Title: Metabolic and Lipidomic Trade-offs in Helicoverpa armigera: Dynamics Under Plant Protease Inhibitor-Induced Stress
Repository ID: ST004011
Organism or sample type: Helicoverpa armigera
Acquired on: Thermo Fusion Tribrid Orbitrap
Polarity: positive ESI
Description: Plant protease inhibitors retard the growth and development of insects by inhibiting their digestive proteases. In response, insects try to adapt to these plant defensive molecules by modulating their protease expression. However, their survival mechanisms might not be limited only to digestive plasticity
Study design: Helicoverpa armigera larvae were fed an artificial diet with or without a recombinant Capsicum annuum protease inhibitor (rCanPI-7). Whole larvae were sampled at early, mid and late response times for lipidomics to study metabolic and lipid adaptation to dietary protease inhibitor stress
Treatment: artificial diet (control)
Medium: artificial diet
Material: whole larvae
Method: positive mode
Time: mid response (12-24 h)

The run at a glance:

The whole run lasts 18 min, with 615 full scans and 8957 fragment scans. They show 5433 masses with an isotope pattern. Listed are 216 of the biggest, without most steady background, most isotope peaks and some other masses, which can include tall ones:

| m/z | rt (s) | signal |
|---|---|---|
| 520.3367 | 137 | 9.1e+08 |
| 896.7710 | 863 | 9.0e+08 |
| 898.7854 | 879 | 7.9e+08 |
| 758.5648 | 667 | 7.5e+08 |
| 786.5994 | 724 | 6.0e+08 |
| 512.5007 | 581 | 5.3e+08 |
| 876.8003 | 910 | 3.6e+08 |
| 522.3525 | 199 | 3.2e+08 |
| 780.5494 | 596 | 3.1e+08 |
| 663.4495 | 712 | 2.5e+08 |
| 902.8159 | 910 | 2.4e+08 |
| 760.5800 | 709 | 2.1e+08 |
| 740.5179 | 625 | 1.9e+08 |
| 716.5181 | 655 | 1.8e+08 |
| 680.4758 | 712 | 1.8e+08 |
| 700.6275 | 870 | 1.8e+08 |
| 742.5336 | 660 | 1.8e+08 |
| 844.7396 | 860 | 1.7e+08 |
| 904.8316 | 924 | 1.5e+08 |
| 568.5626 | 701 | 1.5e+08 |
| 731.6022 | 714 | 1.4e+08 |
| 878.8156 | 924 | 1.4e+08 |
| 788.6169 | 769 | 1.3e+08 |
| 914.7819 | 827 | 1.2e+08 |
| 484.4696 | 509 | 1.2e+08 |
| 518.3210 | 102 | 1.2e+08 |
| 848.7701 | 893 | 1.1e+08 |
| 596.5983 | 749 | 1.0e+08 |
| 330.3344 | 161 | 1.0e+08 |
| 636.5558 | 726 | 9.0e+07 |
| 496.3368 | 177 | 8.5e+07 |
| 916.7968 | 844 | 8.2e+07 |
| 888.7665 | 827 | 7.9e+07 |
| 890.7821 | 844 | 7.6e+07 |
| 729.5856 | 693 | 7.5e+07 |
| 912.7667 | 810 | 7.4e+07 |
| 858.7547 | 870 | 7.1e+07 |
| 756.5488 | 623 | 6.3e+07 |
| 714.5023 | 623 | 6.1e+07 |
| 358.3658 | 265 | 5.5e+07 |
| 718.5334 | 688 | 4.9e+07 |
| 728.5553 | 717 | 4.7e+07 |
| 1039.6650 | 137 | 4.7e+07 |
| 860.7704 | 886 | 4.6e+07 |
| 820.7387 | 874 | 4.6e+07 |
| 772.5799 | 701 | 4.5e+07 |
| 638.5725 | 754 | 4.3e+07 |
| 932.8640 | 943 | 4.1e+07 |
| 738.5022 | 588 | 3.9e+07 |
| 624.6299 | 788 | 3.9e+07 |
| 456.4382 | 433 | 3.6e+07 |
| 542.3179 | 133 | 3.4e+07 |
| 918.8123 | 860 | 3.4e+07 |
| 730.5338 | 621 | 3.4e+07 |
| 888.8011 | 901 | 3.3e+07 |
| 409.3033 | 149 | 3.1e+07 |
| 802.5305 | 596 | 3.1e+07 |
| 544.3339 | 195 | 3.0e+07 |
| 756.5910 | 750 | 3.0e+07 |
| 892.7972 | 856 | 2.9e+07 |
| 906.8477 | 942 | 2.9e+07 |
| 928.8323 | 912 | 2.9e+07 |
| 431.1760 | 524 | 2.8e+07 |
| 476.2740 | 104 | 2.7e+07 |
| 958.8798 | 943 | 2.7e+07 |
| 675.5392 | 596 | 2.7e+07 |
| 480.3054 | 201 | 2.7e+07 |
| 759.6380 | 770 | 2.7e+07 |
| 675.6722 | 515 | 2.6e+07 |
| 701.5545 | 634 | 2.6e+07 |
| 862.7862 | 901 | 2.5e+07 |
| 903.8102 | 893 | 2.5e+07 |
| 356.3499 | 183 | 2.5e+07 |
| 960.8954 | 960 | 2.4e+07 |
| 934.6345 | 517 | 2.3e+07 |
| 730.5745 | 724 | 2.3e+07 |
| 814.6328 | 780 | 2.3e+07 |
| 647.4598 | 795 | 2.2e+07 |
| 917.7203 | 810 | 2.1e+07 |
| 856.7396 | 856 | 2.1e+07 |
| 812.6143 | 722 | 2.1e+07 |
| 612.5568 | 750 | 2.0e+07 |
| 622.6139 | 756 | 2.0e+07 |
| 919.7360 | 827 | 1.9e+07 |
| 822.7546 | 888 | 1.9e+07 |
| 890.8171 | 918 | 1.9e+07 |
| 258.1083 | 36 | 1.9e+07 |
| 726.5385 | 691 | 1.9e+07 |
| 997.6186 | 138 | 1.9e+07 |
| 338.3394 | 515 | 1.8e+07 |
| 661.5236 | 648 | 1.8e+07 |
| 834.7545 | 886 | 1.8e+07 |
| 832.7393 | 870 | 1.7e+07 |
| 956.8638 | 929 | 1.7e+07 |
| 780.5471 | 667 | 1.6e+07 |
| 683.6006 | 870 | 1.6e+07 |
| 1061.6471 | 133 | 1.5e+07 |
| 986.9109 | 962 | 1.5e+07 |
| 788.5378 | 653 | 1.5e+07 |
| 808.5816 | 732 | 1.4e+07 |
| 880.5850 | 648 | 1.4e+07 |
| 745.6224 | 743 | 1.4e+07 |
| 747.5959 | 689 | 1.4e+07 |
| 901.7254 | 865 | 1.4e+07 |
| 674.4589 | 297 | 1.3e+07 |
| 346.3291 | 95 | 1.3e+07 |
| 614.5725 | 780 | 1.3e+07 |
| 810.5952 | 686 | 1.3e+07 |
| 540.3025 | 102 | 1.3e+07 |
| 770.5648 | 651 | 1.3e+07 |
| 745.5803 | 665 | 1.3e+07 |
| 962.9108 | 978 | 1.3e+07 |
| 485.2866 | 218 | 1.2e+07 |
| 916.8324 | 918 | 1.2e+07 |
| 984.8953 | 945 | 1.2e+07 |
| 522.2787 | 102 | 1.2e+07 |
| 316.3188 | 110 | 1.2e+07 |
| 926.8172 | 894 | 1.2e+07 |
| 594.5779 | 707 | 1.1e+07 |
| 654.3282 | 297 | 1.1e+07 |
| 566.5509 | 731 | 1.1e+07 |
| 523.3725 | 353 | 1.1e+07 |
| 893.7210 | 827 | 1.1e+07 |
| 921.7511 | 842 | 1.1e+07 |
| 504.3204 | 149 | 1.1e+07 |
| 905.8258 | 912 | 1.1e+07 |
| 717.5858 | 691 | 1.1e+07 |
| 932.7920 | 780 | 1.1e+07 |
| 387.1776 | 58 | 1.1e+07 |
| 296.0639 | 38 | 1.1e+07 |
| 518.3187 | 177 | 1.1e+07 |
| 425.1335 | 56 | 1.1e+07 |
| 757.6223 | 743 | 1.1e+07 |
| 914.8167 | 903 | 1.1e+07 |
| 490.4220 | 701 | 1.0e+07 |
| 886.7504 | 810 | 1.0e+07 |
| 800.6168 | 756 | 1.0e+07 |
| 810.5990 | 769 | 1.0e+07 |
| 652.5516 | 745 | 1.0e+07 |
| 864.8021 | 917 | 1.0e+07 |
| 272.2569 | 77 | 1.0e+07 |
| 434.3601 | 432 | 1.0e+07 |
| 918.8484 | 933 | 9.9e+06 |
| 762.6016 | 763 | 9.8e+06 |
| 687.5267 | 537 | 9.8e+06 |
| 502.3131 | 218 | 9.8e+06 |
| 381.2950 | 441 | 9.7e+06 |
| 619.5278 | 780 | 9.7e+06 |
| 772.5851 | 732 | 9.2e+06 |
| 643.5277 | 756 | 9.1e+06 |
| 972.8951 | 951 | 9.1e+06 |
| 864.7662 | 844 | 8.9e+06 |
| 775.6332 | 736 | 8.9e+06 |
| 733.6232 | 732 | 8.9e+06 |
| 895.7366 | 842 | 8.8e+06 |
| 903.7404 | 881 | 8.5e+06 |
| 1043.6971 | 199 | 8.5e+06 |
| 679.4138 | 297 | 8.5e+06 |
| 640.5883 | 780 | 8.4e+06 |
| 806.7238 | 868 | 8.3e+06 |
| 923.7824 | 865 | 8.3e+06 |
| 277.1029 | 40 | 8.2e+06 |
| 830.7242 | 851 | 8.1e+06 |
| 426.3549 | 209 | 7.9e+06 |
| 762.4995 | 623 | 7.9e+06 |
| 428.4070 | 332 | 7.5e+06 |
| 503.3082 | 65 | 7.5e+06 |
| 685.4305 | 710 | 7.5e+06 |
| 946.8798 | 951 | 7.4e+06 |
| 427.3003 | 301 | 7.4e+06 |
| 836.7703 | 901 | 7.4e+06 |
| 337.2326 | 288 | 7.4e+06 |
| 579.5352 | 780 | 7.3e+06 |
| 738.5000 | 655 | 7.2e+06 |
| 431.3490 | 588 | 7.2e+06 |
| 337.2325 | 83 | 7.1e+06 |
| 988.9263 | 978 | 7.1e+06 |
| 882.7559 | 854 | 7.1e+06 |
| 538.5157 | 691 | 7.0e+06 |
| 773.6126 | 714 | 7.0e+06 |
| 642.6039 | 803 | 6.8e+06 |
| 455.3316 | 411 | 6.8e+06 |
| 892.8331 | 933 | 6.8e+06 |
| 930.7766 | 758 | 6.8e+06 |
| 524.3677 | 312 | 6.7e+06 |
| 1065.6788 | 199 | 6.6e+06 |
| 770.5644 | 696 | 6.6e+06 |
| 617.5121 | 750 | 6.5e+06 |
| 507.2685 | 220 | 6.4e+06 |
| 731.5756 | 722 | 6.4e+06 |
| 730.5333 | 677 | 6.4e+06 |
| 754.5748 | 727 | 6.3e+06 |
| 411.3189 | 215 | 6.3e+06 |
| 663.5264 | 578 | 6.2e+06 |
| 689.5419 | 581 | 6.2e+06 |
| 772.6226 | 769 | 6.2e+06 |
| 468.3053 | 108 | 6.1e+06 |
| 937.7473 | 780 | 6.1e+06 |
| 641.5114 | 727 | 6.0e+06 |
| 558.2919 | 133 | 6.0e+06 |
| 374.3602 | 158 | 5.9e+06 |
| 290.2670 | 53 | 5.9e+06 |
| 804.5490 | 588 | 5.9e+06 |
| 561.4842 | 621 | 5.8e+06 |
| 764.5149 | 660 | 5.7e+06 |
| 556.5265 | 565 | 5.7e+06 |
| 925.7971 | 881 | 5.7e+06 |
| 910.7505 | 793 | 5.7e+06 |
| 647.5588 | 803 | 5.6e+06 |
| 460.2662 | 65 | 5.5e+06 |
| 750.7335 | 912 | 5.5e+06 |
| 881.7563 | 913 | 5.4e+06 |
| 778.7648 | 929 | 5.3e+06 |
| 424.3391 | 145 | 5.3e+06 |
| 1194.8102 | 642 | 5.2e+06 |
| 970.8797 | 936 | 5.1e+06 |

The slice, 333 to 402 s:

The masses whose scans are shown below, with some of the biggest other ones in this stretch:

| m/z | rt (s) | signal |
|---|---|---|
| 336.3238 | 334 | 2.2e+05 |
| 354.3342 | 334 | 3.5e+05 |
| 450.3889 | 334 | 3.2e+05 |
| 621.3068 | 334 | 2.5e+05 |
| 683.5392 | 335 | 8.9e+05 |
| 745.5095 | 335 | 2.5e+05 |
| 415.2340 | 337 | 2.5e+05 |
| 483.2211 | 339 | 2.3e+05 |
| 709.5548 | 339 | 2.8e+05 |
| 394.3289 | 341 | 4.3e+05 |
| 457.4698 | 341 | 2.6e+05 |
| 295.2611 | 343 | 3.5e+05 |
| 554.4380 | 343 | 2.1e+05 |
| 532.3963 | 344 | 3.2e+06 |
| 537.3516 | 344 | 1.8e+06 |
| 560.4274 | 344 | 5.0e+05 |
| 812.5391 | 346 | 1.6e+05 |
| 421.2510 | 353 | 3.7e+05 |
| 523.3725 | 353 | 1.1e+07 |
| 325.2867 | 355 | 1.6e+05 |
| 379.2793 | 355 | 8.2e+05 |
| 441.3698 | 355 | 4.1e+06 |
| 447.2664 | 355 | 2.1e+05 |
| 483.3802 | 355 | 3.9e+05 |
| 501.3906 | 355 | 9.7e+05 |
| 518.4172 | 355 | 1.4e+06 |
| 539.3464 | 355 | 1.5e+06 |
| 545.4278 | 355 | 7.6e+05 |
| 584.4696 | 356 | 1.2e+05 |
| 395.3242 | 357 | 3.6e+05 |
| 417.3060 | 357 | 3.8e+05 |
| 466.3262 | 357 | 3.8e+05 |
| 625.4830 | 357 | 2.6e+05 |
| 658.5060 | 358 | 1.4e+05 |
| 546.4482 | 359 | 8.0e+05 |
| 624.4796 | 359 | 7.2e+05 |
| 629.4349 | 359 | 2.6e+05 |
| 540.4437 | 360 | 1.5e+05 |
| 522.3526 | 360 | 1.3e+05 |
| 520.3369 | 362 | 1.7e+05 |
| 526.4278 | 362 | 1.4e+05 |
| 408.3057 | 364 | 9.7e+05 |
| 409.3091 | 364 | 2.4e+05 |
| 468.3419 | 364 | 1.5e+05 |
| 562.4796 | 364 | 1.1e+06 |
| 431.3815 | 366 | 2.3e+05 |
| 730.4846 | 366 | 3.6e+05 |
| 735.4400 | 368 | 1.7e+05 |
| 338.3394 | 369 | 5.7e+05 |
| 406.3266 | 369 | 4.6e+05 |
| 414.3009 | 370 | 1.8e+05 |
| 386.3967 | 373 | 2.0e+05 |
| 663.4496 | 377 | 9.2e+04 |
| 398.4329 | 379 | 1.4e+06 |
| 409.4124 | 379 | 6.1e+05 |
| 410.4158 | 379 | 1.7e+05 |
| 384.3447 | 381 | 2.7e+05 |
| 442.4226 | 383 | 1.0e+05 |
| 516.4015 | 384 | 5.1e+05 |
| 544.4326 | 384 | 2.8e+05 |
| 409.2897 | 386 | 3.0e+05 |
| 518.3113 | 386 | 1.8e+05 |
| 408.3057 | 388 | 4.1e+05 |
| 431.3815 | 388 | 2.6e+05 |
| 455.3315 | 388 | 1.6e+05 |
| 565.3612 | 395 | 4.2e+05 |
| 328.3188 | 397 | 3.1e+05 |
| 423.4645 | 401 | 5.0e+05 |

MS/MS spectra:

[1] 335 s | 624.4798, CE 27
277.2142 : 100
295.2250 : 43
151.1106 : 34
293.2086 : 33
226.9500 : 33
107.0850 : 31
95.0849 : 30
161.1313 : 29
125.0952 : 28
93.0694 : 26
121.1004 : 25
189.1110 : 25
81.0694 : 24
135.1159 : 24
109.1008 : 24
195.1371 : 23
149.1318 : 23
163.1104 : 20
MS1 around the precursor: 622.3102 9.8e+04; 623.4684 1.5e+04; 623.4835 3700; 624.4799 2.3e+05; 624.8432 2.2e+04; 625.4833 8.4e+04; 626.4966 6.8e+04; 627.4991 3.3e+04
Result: Tentative composition C36H66NO7+.
Fragment ions: 295.2250: C18H31O3+ | 293.2086: C18H29O3+ | 277.2142: C18H29O2+ | 195.1371: C12H19O2+ | 189.1110: C9H17O4+ | 163.1104: C11H15O+ | 161.1313: C12H17+ | 151.1106: C10H15O+ | 149.1318: C11H17+ | 135.1159: C10H15+ | 125.0952: C8H13O+ | 121.1004: C9H13+ | 109.1008: C8H13+ | 107.0850: C8H11+ | 95.0849: C7H11+ | 93.0694: C7H9+ | 81.0694: C6H9+

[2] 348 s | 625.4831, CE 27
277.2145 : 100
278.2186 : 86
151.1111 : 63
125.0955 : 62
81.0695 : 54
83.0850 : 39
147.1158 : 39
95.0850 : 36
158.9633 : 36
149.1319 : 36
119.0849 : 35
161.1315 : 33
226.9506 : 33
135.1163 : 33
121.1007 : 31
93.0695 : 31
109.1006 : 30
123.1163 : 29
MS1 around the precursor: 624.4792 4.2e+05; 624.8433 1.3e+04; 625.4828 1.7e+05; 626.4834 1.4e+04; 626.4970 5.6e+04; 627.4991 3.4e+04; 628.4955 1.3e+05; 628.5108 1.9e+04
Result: Tentative composition C40H65O5+.
Fragment ions: 277.2145: C18H29O2+ | 161.1315: C12H17+ | 151.1111: C10H15O+ | 149.1319: C11H17+ | 147.1158: C11H15+ | 135.1163: C10H15+ | 125.0955: C8H13O+ | 123.1163: C9H15+ | 121.1007: C9H13+ | 119.0849: C9H11+ | 109.1006: C8H13+ | 95.0850: C7H11+ | 93.0695: C7H9+ | 83.0850: C6H11+ | 81.0695: C6H9+

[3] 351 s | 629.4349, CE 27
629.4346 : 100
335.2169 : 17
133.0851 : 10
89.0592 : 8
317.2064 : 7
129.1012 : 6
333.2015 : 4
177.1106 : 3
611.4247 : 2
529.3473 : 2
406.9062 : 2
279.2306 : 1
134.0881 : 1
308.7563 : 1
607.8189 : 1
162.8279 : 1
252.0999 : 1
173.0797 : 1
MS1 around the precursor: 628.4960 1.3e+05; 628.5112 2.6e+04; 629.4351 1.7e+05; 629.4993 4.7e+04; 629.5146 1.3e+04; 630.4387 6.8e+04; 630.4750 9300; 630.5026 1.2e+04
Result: Mass differences fit H2O to 611.4247. Fragments with one fitting formula: 89.0592 C4H9O2+. Often a marker: 89.0592 (polyethylene glycol unit); isomers are possible. Tentative formulas, best first: C33H61N2O9+ 0.28. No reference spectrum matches.

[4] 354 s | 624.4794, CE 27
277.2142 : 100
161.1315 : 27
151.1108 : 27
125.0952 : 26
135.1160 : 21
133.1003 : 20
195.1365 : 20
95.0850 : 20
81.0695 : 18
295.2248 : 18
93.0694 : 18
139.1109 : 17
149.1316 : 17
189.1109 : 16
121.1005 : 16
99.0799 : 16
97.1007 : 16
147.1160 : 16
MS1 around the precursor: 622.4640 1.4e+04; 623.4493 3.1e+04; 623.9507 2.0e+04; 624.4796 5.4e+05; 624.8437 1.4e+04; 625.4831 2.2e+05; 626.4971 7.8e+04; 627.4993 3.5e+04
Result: Tentative composition C36H66NO7+.
Fragment ions: 295.2248: C18H31O3+ | 277.2142: C18H29O2+ | 195.1365: C12H19O2+ | 189.1109: C9H17O4+ | 161.1315: C12H17+ | 151.1108: C10H15O+ | 149.1316: C11H17+ | 147.1160: C11H15+ | 139.1109: C9H15O+ | 135.1160: C10H15+ | 133.1003: C10H13+ | 125.0952: C8H13O+ | 121.1005: C9H13+ | 99.0799: C6H11O+ | 97.1007: C7H13+ | 95.0850: C7H11+ | 93.0694: C7H9+ | 81.0695: C6H9+

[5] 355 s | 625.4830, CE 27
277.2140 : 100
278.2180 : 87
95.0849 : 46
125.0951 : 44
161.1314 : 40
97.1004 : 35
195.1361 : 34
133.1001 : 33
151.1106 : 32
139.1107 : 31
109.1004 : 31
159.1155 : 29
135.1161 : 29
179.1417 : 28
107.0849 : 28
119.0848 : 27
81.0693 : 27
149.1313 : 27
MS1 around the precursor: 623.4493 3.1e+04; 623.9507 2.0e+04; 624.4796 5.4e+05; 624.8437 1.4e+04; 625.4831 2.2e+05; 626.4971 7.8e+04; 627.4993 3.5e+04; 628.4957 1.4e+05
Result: Fragments with one fitting formula: 97.1004 C7H13+. Formula: undetermined. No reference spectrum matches.

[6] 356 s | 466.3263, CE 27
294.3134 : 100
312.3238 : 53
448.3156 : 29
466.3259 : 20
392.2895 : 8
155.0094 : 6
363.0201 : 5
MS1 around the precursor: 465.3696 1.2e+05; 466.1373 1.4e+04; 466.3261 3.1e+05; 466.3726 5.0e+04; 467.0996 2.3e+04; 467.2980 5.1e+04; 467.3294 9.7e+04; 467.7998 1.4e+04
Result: Ion C23H49NO6P+, likely [M+H]+ of C23H48NO6P; structure open. Likely class: Glycerophospholipids.
Fragment ions: 466.3259: precursor | 448.3156: C23H47NO5P+ loss of H2O | 392.2895: C20H43NO4P+ loss of C3H6O2 | 312.3238: C20H42NO+ loss of C3H7O5P | 294.3134: C20H40N+ loss of C3H9O6P | 155.0094: C3H8O5P+

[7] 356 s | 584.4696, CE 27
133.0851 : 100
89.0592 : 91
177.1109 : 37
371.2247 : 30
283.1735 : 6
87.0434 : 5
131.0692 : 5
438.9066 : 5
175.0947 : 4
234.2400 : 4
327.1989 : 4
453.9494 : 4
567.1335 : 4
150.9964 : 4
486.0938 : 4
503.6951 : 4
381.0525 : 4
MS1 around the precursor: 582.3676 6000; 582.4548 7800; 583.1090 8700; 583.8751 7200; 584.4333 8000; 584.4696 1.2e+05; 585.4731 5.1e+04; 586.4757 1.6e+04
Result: Tentatively CCCCCCCCCCCCCCOCCOCCOCCOCCOCCOCCOCCOCCO or a related isomer (C30H62O9, [M+NH4]+).
Fragment ions: 371.2247: C16H35O9+ | 327.1989: C14H31O8+ | 283.1735: C12H27O7+ | 177.1109: C8H17O4+ | 175.0947: C8H15O4+ | 133.0851: C6H13O3+ | 131.0692: C6H11O3+ | 89.0592: C4H9O2+ | 87.0434: C4H7O2+

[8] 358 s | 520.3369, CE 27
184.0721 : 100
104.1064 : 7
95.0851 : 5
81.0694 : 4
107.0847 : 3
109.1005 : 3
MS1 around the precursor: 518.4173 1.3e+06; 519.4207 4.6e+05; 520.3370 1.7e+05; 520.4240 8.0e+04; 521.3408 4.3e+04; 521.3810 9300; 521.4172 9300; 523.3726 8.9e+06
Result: Fragments are those of a lysophosphatidylcholine. Mass fits LPC 18:2, C26H50NO7P, as [M+H]+. The chain is known only by its carbons and double bonds.
Fragment ions: 184.0721: C5H15NO4P+ | 104.1064: C5H14NO+ | 95.0851: C7H11+

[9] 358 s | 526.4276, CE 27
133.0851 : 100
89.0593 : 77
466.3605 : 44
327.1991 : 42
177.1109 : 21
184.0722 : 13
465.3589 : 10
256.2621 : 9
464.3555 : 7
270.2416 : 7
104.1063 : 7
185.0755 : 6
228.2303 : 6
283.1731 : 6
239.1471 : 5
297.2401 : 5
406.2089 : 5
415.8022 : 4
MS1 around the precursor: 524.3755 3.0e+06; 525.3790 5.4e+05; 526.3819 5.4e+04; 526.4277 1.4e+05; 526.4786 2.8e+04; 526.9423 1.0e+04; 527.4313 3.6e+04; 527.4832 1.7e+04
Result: Ion C27H60NO8+, likely [M+NH4]+ of C27H56O8; structure open. Likely class: Organooxygen compounds.
Candidates for C27H56O8 [M+NH4]+, with the chance of each: CCCCCCCCCCCCCOCCOCCOCCOCCOCCOCCOCCO, p=13% | CCCCCCCCCCCC(C)OCCOCCOCCOCCOCCOCCOCCO (in silico), p=4% | something else, p=83%
Fragment ions: 464.3555: C24H50NO7+ | 327.1991: C14H31O8+ loss of C13H29N | 283.1731: C12H27O7+ | 270.2416: C16H32NO2+ | 256.2621: C16H34NO+ | 239.1471: C10H23O6+ | 228.2303: C14H30NO+

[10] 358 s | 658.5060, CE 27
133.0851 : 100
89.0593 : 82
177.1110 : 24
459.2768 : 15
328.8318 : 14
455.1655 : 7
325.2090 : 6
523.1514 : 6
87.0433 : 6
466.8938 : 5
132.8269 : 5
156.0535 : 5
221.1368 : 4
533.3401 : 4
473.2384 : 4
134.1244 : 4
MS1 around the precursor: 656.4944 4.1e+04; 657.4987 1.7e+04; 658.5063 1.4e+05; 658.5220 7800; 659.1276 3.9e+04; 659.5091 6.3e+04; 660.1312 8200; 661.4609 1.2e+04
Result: Ion C33H72NO11+, likely [M+NH4]+ of C33H68O11; structure open.
Candidates for C33H68O11 [M+NH4]+, with the chance of each: C13-Alcohol-10-ethoxylate, CCCCCCCCCCCCCOCCOCCOCCOCCOCCOCCOCCOCCOCCOCCO, p=23% | CCCCCCCCCCCC(C)OCCOCCOCCOCCOCCOCCOCCOCCOCCOCCO, p=20% | CC(C)CCCCCCCCCCOCCOCCOCCOCCOCCOCCOCCOCCOCCOCCO, p=5% | something else, p=52%
Fragment ions: 459.2768: C20H43O11+ loss of C13H29N | 221.1368: C10H21O5+ | 177.1110: C8H17O4+ | 133.0851: C6H13O3+ | 89.0593: C4H9O2+ | 87.0433: C4H7O2+

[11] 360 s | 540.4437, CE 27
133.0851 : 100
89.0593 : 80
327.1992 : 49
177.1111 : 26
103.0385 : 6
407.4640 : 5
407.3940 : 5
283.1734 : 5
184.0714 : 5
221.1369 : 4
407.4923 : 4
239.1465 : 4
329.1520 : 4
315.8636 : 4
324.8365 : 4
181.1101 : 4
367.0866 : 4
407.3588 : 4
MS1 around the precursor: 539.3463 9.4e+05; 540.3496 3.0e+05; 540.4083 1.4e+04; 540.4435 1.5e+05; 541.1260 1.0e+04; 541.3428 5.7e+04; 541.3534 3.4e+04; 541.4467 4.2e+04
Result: Tentatively CCCCCCCCCCCCCCOCCOCCOCCOCCOCCOCCOCCO or a related isomer (C28H58O8, [M+NH4]+). The spectrum may be mixed.
Fragment ions: 327.1992: C14H31O8+ | 283.1734: C12H27O7+ | 239.1465: C10H23O6+ | 103.0385: C4H7O3+

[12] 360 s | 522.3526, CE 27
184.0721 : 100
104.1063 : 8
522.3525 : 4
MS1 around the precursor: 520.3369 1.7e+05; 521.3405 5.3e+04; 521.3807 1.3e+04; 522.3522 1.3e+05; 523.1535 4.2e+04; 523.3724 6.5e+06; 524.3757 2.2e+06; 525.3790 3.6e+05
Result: lysophosphatidylcholine; LPC 18:1; C26H52NO7P; [M+H]+. The chain is known only by its carbons and double bonds.
Fragment ions: 522.3525: precursor | 184.0721: C5H15NO4P+ | 104.1063: C5H14NO+

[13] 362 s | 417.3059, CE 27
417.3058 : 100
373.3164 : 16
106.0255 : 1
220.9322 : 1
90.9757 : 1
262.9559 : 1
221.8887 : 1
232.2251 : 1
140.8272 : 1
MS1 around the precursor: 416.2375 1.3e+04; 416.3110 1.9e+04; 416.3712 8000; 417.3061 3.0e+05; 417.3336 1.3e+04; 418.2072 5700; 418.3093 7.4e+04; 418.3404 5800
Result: Tentative composition C23H42N2NaO3+. This scan alone may not settle the call.
Fragment ions: 417.3058: precursor | 373.3164: C22H42N2NaO+ loss of CO2 | 232.2251: C13H30NO2+ loss of C10H12NNaO | 106.0255: C4H5NNaO+

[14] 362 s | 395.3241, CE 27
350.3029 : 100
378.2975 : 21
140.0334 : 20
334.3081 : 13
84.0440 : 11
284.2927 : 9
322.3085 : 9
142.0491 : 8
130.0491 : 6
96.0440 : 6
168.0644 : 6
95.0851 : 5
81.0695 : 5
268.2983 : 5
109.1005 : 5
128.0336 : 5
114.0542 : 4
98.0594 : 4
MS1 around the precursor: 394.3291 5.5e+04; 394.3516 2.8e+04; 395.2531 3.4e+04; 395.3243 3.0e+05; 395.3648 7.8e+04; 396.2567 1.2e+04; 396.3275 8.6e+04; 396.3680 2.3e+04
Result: Tentative composition C23H43N2O3+.
Fragment ions: 378.2975: C23H40NO3+ loss of NH3 | 350.3029: C22H40NO2+ loss of CH3NO | 334.3081: C22H40NO+ loss of CH3NO2 | 322.3085: C21H40NO+ loss of C2H3NO2 | 284.2927: C18H38NO+ loss of C5H5NO2 | 268.2983: C18H38N+ loss of C5H5NO3 | 168.0644: C8H10NO3+ | 142.0491: C6H8NO3+ | 140.0334: C6H6NO3+ | 130.0491: C5H8NO3+ | 128.0336: C5H6NO3+ | 114.0542: C5H8NO2+ | 109.1005: C8H13+ | 96.0440: C5H6NO+ | 95.0851: C7H11+ | 84.0440: C4H6NO+ | 81.0695: C6H9+

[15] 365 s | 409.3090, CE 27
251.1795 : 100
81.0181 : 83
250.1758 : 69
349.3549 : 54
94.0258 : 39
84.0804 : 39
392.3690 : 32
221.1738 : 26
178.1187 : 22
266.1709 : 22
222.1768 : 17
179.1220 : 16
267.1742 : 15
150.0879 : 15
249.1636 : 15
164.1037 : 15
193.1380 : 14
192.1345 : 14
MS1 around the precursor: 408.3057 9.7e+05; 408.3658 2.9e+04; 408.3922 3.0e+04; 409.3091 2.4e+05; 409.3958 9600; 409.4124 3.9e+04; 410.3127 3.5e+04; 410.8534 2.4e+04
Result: Fragments with one fitting formula: 84.0804 C5H10N+. Often a marker: 84.0804 (lysine or pipecolate immonium); isomers are possible. Formula: undetermined. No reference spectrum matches.

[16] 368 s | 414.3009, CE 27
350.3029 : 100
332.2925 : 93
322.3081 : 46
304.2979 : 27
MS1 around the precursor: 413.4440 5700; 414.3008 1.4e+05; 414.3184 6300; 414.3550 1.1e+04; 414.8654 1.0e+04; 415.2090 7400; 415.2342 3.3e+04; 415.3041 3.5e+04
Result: Ion formula C26H40NO3+; adduct and structure open. Possibly formed in the source.

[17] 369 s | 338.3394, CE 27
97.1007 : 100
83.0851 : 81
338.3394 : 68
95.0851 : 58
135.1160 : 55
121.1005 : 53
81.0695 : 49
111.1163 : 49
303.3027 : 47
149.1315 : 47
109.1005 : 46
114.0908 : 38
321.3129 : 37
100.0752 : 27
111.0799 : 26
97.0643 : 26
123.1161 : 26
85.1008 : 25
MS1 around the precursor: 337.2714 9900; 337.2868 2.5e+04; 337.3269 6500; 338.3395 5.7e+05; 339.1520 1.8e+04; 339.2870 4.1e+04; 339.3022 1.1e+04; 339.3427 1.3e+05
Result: Ion formula C22H44NO+; adduct and structure open. Likely class: Fatty Acyls. Possibly formed in the source.
Fragment ions: 338.3394: precursor | 321.3129: C22H41O+ loss of NH3 | 303.3027: C22H39+ loss of H2O + NH3 | 149.1315: C11H17+ | 135.1160: C10H15+ | 123.1161: C9H15+ | 121.1005: C9H13+ | 114.0908: C6H12NO+ | 111.1163: C8H15+ | 111.0799: C7H11O+ | 109.1005: C8H13+ | 100.0752: C5H10NO+ | 97.1007: C7H13+ | 97.0643: C6H9O+ | 95.0851: C7H11+ | 85.1008: C6H13+ | 83.0851: C6H11+ | 81.0695: C6H9+

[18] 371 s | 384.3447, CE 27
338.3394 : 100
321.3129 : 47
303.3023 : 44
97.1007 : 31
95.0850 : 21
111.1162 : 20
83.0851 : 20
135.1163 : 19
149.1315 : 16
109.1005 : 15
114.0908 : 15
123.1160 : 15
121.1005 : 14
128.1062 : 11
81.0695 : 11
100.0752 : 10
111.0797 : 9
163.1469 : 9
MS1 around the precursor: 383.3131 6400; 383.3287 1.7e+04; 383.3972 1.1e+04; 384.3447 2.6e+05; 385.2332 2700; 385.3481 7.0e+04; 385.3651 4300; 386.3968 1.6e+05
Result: Ion C23H46NO3+, likely [M+H]+ of C23H45NO3; structure open.
Candidates for C23H45NO3 [M+H]+, with the chance of each: 23-amino-23-oxotricosanoic acid, NC(=O)CCCCCCCCCCCCCCCCCCCCCC(=O)O, p=13% | something else, p=87%
Fragment ions: 338.3394: C22H44NO+ loss of CH2O2 | 321.3129: C22H41O+ loss of CH5NO2 | 303.3023: C22H39+ | 163.1469: C12H19+ | 149.1315: C11H17+ | 135.1163: C10H15+ | 128.1062: C7H14NO+ | 123.1160: C9H15+ | 121.1005: C9H13+ | 114.0908: C6H12NO+ | 111.1162: C8H15+ | 111.0797: C7H11O+ | 109.1005: C8H13+ | 100.0752: C5H10NO+ | 97.1007: C7H13+ | 95.0850: C7H11+ | 83.0851: C6H11+ | 81.0695: C6H9+

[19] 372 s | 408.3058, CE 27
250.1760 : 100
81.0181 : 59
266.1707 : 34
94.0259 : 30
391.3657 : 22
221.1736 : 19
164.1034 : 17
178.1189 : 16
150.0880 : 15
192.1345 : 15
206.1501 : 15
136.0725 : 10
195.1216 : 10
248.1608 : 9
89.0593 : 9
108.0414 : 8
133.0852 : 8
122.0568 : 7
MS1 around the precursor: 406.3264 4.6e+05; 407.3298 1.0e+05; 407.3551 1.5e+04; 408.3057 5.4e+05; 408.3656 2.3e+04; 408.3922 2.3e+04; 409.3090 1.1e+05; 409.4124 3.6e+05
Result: Fragments with one fitting formula: 89.0593 C4H9O2+. Tentative formulas, best first: C22H43NNaO4+ 0.12; C24H42NO4+ 0.10. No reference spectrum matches.

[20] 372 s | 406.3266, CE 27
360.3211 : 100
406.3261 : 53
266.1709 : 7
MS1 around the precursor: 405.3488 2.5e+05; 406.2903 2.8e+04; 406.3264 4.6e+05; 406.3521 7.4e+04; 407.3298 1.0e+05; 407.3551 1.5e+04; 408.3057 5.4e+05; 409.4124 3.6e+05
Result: Ion formula C23H45NNaO3+; adduct and structure open. This scan alone may not settle the call.
Candidates for C23H45NO3 [M+Na]+, with the chance of each: Serinolamide A, CCCCCCCCCCCCCC=CCCC(=O)N(C)C(CO)COC, p=25% | something else, p=75%
Fragment ions: 406.3261: precursor | 360.3211: C22H43NNaO+ loss of CH2O2 | 266.1709: C13H25NNaO3+ loss of C10H20

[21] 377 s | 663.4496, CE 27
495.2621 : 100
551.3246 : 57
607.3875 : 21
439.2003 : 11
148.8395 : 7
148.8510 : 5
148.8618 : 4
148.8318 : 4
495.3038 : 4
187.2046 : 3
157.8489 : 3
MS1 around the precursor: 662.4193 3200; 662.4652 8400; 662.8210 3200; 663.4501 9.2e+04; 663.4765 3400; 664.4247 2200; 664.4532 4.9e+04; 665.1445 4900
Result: Putatively Tris(2,4-di-tert-butylphenyl)phosphate (C42H63O4P, [M+H]+): CC(C)(C)c1ccc(OP(=O)(Oc2ccc(C(C)(C)C)cc2C(C)(C)C)Oc2ccc(C(C)(C)C)cc2C(C)(C)C)c(C(C)(C)C)c1. (Organic phosphoric acids and derivatives).
Fragment ions: 607.3875: C38H56O4P+ loss of C4H8 | 551.3246: C34H48O4P+ loss of C8H16 | 495.2621: C30H40O4P+ loss of C12H24 | 439.2003: C26H32O4P+

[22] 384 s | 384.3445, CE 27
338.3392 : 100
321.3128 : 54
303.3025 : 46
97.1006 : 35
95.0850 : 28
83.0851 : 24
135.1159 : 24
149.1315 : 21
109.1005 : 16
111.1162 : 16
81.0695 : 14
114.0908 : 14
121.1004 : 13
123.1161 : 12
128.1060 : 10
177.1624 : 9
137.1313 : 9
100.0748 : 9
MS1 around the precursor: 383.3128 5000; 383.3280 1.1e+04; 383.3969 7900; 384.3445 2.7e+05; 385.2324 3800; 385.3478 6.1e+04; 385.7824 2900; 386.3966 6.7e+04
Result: Ion C23H46NO3+, likely [M+H]+ of C23H45NO3; structure open.
Candidates for C23H45NO3 [M+H]+, with the chance of each: 23-amino-23-oxotricosanoic acid, NC(=O)CCCCCCCCCCCCCCCCCCCCCC(=O)O, p=13% | something else, p=87%
Fragment ions: 338.3392: C22H44NO+ loss of CH2O2 | 321.3128: C22H41O+ loss of CH5NO2 | 303.3025: C22H39+ | 177.1624: C13H21+ | 149.1315: C11H17+ | 137.1313: C10H17+ | 135.1159: C10H15+ | 128.1060: C7H14NO+ | 123.1161: C9H15+ | 121.1004: C9H13+ | 114.0908: C6H12NO+ | 111.1162: C8H15+ | 109.1005: C8H13+ | 100.0748: C5H10NO+ | 97.1006: C7H13+ | 95.0850: C7H11+ | 83.0851: C6H11+ | 81.0695: C6H9+

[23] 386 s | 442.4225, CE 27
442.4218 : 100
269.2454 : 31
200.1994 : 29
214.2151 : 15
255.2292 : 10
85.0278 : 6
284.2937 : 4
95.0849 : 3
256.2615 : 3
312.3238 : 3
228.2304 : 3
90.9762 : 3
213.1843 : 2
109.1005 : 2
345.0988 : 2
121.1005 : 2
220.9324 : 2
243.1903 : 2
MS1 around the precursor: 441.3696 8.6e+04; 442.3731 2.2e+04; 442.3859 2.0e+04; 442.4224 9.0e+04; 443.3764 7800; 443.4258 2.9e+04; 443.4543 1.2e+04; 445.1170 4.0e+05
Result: Tentative composition C27H56NO3+.
Fragment ions: 442.4218: precursor | 312.3238: C20H42NO+ loss of C7H14O2 | 284.2937: C18H38NO+ loss of C9H18O2 | 269.2454: C17H33O2+ loss of C10H23NO | 256.2615: C16H34NO+ loss of C11H22O2 | 255.2292: C16H31O2+ loss of C11H25NO | 228.2304: C14H30NO+ | 214.2151: C13H28NO+ | 213.1843: C13H25O2+ | 200.1994: C12H26NO+ | 121.1005: C9H13+ | 109.1005: C8H13+ | 95.0849: C7H11+ | 85.0278: C4H5O2+

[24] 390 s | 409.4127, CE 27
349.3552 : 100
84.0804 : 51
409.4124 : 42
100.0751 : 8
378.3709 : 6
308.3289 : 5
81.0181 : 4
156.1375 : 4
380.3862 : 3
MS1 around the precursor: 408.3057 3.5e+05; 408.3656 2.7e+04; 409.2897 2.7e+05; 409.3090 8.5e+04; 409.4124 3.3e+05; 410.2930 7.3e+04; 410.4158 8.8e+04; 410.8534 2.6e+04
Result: Ion formula C26H53N2O+; adduct and structure open.
Fragment ions: 409.4124: precursor | 378.3709: C25H48NO+ loss of CH5N | 349.3552: C23H45N2+ loss of C3H8O | 308.3289: C21H42N+ loss of C5H11NO | 100.0751: C5H10NO+ | 84.0804: C5H10N+

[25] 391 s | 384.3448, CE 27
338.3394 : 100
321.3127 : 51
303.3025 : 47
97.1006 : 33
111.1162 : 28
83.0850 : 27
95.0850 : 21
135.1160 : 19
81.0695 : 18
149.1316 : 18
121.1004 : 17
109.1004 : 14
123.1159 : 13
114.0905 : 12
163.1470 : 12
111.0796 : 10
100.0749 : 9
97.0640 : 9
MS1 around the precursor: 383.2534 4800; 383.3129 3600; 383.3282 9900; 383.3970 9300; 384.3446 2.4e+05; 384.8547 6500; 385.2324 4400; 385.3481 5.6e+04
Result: Ion C23H46NO3+, likely [M+H]+ of C23H45NO3; structure open.
Candidates for C23H45NO3 [M+H]+, with the chance of each: 23-amino-23-oxotricosanoic acid, NC(=O)CCCCCCCCCCCCCCCCCCCCCC(=O)O, p=13% | something else, p=87%
Fragment ions: 338.3394: C22H44NO+ loss of CH2O2 | 321.3127: C22H41O+ loss of CH5NO2 | 303.3025: C22H39+ | 163.1470: C12H19+ | 149.1316: C11H17+ | 135.1160: C10H15+ | 123.1159: C9H15+ | 121.1004: C9H13+ | 114.0905: C6H12NO+ | 111.1162: C8H15+ | 111.0796: C7H11O+ | 109.1004: C8H13+ | 100.0749: C5H10NO+ | 97.1006: C7H13+ | 97.0640: C6H9O+ | 95.0850: C7H11+ | 83.0850: C6H11+ | 81.0695: C6H9+

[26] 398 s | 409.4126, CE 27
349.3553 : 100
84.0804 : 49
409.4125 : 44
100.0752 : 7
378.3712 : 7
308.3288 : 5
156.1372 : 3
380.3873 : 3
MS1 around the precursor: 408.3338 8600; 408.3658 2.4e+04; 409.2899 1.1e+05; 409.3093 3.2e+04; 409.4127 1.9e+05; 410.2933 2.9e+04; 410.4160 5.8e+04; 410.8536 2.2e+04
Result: Ion formula C26H53N2O+; adduct and structure open.
Fragment ions: 409.4125: precursor | 378.3712: C25H48NO+ loss of CH5N | 349.3553: C23H45N2+ loss of C3H8O | 308.3288: C21H42N+ loss of C5H11NO | 100.0752: C5H10NO+ | 84.0804: C5H10N+

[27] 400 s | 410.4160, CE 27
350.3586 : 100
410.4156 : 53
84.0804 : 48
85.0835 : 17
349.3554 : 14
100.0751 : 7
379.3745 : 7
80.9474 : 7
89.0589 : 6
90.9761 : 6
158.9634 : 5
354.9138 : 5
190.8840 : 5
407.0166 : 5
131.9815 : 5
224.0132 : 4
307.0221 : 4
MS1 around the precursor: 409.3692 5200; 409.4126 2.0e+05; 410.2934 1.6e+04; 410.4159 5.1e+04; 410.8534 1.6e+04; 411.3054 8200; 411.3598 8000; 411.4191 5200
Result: Ion formula C26H53N2O+; adduct and structure open. What was isolated is the M+1 isotope of that ion.

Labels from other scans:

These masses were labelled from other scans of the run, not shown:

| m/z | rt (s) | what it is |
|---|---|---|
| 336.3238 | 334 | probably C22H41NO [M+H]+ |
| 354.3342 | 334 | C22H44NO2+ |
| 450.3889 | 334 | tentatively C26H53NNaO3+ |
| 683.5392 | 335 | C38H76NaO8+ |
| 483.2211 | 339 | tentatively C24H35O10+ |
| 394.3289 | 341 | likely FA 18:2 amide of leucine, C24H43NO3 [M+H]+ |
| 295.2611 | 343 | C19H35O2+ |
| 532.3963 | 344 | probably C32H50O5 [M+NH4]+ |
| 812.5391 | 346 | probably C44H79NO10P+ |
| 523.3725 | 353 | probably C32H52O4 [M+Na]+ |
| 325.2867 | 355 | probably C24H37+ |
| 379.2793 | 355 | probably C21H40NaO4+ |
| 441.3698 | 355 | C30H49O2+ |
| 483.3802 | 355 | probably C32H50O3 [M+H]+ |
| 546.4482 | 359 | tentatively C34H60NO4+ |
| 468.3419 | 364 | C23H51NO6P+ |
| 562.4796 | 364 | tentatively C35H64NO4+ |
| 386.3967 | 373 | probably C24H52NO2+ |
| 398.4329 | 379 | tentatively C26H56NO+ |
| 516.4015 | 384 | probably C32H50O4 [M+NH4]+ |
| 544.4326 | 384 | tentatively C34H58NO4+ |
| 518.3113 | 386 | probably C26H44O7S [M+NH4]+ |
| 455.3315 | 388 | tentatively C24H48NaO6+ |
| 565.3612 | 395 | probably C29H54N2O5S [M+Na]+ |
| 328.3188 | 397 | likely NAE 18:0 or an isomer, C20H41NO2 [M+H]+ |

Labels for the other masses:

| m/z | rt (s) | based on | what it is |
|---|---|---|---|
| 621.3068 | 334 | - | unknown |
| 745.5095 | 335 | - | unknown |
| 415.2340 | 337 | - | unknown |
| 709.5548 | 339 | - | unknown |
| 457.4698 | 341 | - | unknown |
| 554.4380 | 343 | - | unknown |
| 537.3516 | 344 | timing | probably [M+Na]+ of the molecule that gives 532.3963 (C32H50O5) |
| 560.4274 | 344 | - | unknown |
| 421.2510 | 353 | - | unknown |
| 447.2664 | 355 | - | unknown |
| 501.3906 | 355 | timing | probably [M+H]+ of the molecule that gives 523.3725 (C32H52O4) |
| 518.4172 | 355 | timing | probably [M+NH4]+ of the molecule that gives 523.3725 (C32H52O4) |
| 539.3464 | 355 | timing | probably [M+K]+ of the molecule that gives 523.3725 (C32H52O4) |
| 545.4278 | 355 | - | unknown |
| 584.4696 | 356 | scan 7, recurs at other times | tentatively CCCCCCCCCCCCCCOCCOCCOCCOCCOCCOCCOCCOCCO or an isomer, C30H62O9 [M+NH4]+, usually a lab contaminant (perhaps background, or a peak's tail) |
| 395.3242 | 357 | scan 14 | tentatively C23H43N2O3+ |
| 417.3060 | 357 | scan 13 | tentatively C23H42N2NaO3+ |
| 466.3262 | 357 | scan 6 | probably C23H48NO6P [M+H]+ |
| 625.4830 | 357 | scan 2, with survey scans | probably an isotope peak of 624.4796, and not the ion that its scan alone suggests |
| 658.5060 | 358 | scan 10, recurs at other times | probably C33H68O11 [M+NH4]+ (perhaps background, or a peak's tail) |
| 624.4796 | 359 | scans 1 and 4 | tentatively C36H66NO7+ |
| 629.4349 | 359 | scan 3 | unknown |
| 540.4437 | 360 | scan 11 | tentatively CCCCCCCCCCCCCCOCCOCCOCCOCCOCCOCCOCCO or an isomer, C28H58O8 [M+NH4]+ (the spectrum may be mixed), usually a lab contaminant |
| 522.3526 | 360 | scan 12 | LPC 18:1, C26H52NO7P [M+H]+ |
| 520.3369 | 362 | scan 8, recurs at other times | LPC 18:2, C26H50NO7P [M+H]+ (perhaps background, or a peak's tail) |
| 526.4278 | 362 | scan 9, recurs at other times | probably C27H56O8 [M+NH4]+ (perhaps background, or a peak's tail) |
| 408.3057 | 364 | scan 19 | unknown |
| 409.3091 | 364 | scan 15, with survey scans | probably an isotope peak of 408.3057 |
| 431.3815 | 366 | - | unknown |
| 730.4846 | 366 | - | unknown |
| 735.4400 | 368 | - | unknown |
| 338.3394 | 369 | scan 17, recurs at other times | C22H44NO+ (perhaps background, or a peak's tail) |
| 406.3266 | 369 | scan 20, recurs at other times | probably C23H45NNaO3+ (perhaps background, or a peak's tail) |
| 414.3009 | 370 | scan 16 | probably C26H40NO3+ |
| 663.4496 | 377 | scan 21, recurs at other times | putatively Tris(2,4-di-tert-butylphenyl)phosphate, C42H63O4P [M+H]+, usually a lab contaminant (perhaps background, or a peak's tail) |
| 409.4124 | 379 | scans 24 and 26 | C26H53N2O+ |
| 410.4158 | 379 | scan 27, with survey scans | probably an isotope peak of 409.4124 |
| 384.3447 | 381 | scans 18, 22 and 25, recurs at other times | probably C23H45NO3 [M+H]+ (perhaps background, or a peak's tail) |
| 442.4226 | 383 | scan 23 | tentatively C27H56NO3+ |
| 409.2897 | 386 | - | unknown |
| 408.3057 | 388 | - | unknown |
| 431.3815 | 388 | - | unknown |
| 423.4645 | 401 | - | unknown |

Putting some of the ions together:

- At 344 s, 2 masses probably come from one molecule, C32H50O5: 532.3963 [M+NH4]+ and 537.3516 [M+Na]+.
- At 353 s, 4 masses probably come from one molecule, C32H52O4: 523.3725 [M+Na]+, 501.3906 [M+H]+, 518.4172 [M+NH4]+ and 539.3464 [M+K]+.